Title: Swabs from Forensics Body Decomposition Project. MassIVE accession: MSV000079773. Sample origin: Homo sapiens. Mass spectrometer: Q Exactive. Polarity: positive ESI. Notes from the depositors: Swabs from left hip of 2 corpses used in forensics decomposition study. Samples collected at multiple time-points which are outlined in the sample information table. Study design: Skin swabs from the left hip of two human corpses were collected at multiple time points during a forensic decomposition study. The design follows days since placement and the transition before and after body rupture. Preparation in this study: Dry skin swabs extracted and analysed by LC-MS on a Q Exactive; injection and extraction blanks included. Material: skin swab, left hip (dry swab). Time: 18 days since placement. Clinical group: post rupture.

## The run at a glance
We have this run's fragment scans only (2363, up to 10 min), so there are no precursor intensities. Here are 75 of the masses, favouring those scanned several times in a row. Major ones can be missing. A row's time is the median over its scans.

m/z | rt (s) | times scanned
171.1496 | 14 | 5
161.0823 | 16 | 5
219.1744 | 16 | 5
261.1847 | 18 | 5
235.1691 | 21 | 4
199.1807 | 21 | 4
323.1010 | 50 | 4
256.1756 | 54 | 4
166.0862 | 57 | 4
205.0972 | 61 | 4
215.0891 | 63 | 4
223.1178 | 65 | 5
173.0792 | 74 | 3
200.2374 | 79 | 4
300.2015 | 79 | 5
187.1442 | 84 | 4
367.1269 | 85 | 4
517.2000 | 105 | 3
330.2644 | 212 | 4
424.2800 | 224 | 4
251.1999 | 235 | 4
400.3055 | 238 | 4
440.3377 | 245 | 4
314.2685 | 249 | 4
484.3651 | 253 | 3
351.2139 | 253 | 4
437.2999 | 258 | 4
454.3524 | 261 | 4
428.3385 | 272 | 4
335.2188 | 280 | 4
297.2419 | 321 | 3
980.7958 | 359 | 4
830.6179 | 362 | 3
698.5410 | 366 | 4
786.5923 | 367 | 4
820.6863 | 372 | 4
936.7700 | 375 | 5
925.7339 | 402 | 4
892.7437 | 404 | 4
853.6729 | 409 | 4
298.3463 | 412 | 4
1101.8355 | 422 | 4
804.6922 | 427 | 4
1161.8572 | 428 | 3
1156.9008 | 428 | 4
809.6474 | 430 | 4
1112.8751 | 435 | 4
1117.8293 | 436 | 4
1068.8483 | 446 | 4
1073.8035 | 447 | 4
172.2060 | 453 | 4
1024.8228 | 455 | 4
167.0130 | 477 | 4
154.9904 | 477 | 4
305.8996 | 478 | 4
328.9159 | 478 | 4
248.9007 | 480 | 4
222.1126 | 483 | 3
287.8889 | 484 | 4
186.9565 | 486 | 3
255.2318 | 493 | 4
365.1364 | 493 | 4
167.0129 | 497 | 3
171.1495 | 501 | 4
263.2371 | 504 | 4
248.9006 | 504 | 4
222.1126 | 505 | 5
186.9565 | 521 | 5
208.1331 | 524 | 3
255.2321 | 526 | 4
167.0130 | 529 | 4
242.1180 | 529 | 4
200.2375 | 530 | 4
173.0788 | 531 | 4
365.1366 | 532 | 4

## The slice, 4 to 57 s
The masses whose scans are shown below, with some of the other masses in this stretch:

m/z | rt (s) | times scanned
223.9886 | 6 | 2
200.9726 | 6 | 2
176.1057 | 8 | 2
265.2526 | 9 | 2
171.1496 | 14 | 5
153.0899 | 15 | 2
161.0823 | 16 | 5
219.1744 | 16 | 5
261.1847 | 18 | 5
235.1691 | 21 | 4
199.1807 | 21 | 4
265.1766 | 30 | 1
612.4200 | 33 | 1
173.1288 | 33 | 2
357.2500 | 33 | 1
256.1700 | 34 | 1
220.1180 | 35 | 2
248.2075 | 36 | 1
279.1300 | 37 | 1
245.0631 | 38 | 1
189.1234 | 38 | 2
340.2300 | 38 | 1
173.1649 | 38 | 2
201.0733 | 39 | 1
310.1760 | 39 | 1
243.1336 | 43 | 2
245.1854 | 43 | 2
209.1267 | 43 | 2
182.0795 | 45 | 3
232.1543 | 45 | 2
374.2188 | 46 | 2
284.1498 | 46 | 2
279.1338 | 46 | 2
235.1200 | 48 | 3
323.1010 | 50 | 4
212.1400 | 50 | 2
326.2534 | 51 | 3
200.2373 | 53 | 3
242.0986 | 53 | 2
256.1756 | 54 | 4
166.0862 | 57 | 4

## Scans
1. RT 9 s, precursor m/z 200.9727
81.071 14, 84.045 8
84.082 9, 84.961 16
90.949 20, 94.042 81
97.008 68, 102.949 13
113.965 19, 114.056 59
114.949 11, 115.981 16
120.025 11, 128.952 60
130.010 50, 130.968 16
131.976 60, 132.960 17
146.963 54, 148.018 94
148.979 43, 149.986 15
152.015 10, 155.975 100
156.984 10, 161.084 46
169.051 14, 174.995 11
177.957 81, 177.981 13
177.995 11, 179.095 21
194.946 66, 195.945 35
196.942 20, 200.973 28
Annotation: Likely inorganic or metal-containing ion. Estimated probability 0.80.

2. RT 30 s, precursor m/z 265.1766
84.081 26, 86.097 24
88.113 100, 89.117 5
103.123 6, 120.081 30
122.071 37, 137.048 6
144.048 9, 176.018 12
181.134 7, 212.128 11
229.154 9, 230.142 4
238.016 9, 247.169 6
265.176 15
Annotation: By mass alone: 122.071 C6H8N3+, 103.123 C5H15N2+, 88.113 C5H14N+, 86.097 C5H12N+, 84.081 C5H10N+. Candidate ion formulas, none certain: C12H21N6O+, score 0.19. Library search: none.

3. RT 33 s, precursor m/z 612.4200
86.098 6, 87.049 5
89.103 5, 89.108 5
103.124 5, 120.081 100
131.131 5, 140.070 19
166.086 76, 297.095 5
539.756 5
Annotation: By mass alone: 120.081 C8H10N+, 103.124 C5H15N2+. Candidate ion formulas, none certain: C32H58N3O8+, score 0.12. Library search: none.

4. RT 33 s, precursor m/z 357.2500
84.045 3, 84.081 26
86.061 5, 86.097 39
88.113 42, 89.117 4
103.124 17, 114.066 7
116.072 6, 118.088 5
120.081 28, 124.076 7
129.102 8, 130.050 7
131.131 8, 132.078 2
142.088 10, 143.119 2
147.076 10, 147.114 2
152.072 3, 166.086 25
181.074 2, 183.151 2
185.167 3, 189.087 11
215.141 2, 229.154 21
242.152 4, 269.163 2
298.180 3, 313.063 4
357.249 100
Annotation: By mass alone: 147.076 C5H11N2O3+, 130.050 C5H8NO3+, 124.076 C7H10NO+, 120.081 C8H10N+, 114.066 C4H8N3O+, 86.097 C5H12N+, 84.081 C5H10N+. Formula: undetermined. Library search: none.

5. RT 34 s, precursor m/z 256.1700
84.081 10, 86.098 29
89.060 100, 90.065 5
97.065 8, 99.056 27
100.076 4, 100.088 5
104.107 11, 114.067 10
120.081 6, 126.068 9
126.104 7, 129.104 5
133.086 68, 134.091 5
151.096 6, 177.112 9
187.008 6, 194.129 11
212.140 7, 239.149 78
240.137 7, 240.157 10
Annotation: By mass alone: 120.081 C8H10N+, 104.107 C5H14NO+, 97.065 C6H9O+, 84.081 C5H10N+. Formula: undetermined. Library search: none.

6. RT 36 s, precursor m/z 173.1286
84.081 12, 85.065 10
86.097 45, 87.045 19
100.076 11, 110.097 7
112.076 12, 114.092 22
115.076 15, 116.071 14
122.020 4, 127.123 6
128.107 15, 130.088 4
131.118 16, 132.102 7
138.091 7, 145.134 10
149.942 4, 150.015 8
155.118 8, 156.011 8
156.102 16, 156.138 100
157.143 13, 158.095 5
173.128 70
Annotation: C8H17N2O2+; most likely C8H16N2O2 as [M+H]+. No structure assigned. Estimated probability 0.91.
Peak formulas, by exact mass: 173.128 precursor | 156.102 C8H14NO2+ (loss of NH3) | 155.118 C8H15N2O+ (loss of H2O) | 145.134 C7H17N2O+ (loss of CO) | 138.091 C8H12NO+ (loss of H2O + NH3) | 132.102 C6H14NO2+ (loss of C2H3N) | 131.118 C6H15N2O+ (loss of C2H2O) | 128.107 C7H14NO+ (loss of CH3NO) | 127.123 C7H15N2+ (loss of CH2O2) | 116.071 C5H10NO2+ (loss of C3H7N) | 115.076 C6H11O2+ (loss of C2H6N2) | 114.092 C6H12NO+ (loss of C2H5NO) | 112.076 C6H10NO+ (loss of C2H7NO) | 110.097 C7H12N+ (loss of CH5NO2) | 100.076 C5H10NO+ (loss of C3H7NO) | 87.045 C4H7O2+ (loss of C4H10N2) | 86.097 C5H12N+ (loss of C3H5NO2) | 85.065 C5H9O+ (loss of C3H8N2O) | 84.081 C5H10N+ (loss of C3H7NO2)
Possible structures for C8H16N2O2 [M+H]+ (probability): 10% CC(=O)C(=O)NCCCCCN (in silico) | 8% N-(5-formamidopentyl)acetamide, CC(=O)NCCCCCNC=O (in silico) | 4% N-(4-acetamidobutyl)acetamide, CC(=O)NCCCCNC(C)=O | 78% none of these

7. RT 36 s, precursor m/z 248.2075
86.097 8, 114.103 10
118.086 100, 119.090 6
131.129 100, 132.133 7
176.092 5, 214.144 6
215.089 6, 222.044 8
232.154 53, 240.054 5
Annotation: By mass alone: 131.129 C5H15N4+, 114.103 C5H12N3+. Formula: undetermined. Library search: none.

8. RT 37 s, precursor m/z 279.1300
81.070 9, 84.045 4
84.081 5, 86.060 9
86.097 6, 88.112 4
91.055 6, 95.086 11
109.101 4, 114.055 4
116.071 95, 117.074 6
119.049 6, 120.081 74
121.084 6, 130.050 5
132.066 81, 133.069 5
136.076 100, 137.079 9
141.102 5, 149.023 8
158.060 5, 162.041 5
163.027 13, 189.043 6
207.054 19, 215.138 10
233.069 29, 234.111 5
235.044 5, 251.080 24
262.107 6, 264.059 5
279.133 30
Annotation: By mass alone: 132.066 C5H10NO3+, 120.081 C8H10N+, 116.071 C5H10NO2+, 95.086 C7H11+, 86.097 C5H12N+, 86.060 C4H8NO+. Candidate ion formulas, none certain: C9H19N4O6+, score 0.42. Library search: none.

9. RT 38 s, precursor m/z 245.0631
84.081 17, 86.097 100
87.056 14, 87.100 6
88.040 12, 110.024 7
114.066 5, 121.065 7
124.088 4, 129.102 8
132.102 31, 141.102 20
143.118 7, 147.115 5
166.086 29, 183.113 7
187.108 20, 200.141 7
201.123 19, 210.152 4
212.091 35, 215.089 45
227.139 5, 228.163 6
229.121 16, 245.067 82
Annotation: By mass alone: 121.065 C8H9O+, 110.024 C5H4NO2+, 88.040 C3H6NO2+, 87.056 C3H7N2O+. Formula: undetermined. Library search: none.

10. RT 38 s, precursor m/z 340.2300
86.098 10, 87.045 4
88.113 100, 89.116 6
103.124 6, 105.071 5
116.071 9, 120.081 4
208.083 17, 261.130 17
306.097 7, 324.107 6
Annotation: By mass alone: 116.071 C5H10NO2+, 88.113 C5H14N+. Formula: undetermined. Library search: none.

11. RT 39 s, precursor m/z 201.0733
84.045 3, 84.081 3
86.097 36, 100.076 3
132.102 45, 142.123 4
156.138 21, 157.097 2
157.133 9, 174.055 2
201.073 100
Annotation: By mass alone: 84.045 C4H6NO+. Formula: undetermined. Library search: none.

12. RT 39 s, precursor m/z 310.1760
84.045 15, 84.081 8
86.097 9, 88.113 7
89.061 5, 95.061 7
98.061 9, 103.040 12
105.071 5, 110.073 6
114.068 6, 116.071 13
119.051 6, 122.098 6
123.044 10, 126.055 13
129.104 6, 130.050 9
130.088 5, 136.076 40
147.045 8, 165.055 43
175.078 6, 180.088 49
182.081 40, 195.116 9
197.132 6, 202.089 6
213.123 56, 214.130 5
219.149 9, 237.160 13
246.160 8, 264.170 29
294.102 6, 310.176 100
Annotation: Tentatively Pro-Pro-Pro, O=C(O)C1CCCN1C(=O)C1CCCN1C(=O)C1CCCN1 or a related isomer (C15H23N3O4, [M+H]+). Estimated probability 0.50.
Peak formulas, by exact mass: 310.176 precursor | 264.170 C14H22N3O2+ (loss of CH2O2) | 246.160 C14H20N3O+ (loss of CH2O2 + H2O) | 237.160 C13H21N2O2+ (loss of C2H3NO2) | 219.149 C13H19N2O+ (loss of C2H5NO3) | 213.123 C10H17N2O3+ (loss of C5H7NO) | 182.081 C9H12NO3+ | 165.055 C9H9O3+ | 147.045 C9H7O2+ | 136.076 C8H10NO+ | 130.050 C5H8NO3+ | 126.055 C6H8NO2+ | 123.044 C7H7O2+ | 116.071 C5H10NO2+ | 95.061 C5H7N2+ | 88.113 C5H14N+ | 86.097 C5H12N+ | 84.081 C5H10N+ | 84.045 C4H6NO+
Possible structures for C15H23N3O4 [M+H]+ (probability): 39% Pro-Pro-Pro, O=C(O)C1CCCN1C(=O)C1CCCN1C(=O)C1CCCN1 | 5% H-Lys-Tyr-OH, NCCCCC(N)C(=O)NC(Cc1ccc(O)cc1)C(=O)O | 56% none of these

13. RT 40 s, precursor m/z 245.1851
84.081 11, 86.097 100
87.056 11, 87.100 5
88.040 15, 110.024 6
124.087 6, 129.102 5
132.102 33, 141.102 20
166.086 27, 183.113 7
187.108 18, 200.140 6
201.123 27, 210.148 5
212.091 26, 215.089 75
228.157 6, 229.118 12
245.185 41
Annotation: C12H25N2O3+; most likely C12H24N2O3 as [M+H]+. No structure assigned. Estimated probability 0.88.
Peak formulas, by exact mass: 245.185 precursor | 210.148 C12H20NO2+ (loss of H2O + NH3) | 201.123 C9H17N2O3+ (loss of C3H8) | 187.108 C8H15N2O3+ (loss of C4H10) | 183.113 C9H15N2O2+ | 141.102 C7H13N2O+ | 132.102 C6H14NO2+ | 129.102 C6H13N2O+ | 110.024 C5H4NO2+ | 88.040 C3H6NO2+ | 87.056 C3H7N2O+ | 86.097 C5H12N+ | 84.081 C5H10N+
Possible structures for C12H24N2O3 [M+H]+ (probability): 21% Leucylleucine, CC(C)CC(N)C(=O)NC(CC(C)C)C(=O)O | 4% H-Leu-Ile-OH, CCC(C)C(NC(=O)C(N)CC(C)C)C(=O)O | 75% none of these

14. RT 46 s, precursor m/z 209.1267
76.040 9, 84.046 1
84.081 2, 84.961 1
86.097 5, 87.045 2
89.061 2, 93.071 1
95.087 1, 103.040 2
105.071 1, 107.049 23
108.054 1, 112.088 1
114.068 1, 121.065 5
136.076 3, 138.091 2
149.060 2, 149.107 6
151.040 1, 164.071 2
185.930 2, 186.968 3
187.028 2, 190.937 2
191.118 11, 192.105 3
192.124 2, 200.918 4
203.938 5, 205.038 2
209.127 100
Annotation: [M+Na]+ of C9H18N2O2, probably N-(5-acetamidopentyl)acetamide, CC(=O)NCCCCCNC(C)=O. Estimated probability 0.81. Class: Carboxylic acids and derivatives. Another ion of the same compound would help confirm this.
Peak formulas, by exact mass: 209.127 precursor | 149.107 C9H13N2+ | 138.091 C8H12NO+ | 136.076 C8H10NO+ | 121.065 C8H9O+ | 107.049 C7H7O+ | 87.045 C4H7O2+ | 86.097 C5H12N+ | 84.081 C5H10N+ | 76.040 C2H6NO2+

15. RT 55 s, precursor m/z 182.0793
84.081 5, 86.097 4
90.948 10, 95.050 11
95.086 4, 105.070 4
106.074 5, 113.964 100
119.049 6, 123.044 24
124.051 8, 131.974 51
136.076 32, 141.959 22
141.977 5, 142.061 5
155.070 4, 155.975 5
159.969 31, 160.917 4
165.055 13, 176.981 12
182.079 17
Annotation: By mass alone: 124.051 C5H6N3O+. Formula: undetermined. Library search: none.

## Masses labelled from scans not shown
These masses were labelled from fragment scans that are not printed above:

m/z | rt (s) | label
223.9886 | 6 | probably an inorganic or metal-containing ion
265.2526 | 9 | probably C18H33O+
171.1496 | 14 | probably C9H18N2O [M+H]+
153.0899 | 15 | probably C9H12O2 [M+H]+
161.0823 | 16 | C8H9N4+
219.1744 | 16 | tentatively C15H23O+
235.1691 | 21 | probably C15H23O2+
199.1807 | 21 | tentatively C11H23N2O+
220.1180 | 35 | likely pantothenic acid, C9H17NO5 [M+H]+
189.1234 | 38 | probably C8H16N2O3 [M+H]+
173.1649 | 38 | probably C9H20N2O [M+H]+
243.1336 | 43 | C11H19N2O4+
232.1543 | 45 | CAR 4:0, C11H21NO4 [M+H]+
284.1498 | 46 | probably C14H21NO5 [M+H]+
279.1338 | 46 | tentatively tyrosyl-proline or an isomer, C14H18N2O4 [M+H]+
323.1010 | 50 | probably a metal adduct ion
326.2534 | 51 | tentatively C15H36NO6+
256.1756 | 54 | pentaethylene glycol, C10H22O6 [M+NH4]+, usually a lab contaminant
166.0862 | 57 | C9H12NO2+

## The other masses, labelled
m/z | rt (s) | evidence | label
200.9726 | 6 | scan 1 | probably an inorganic or metal-containing ion
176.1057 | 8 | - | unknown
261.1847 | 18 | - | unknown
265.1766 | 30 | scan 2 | unknown
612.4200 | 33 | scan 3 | unknown
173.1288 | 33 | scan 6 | probably C8H16N2O2 [M+H]+
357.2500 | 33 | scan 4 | unknown
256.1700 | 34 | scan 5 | unknown
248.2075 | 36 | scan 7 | unknown
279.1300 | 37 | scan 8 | unknown
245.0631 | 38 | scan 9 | unknown
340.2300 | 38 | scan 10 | unknown
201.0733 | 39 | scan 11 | unknown
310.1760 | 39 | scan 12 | tentatively Pro-Pro-Pro or an isomer, C15H23N3O4 [M+H]+
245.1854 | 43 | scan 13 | probably C12H24N2O3 [M+H]+
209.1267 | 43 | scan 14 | likely N-(5-acetamidopentyl)acetamide, C9H18N2O2 [M+Na]+
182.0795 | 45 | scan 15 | unknown
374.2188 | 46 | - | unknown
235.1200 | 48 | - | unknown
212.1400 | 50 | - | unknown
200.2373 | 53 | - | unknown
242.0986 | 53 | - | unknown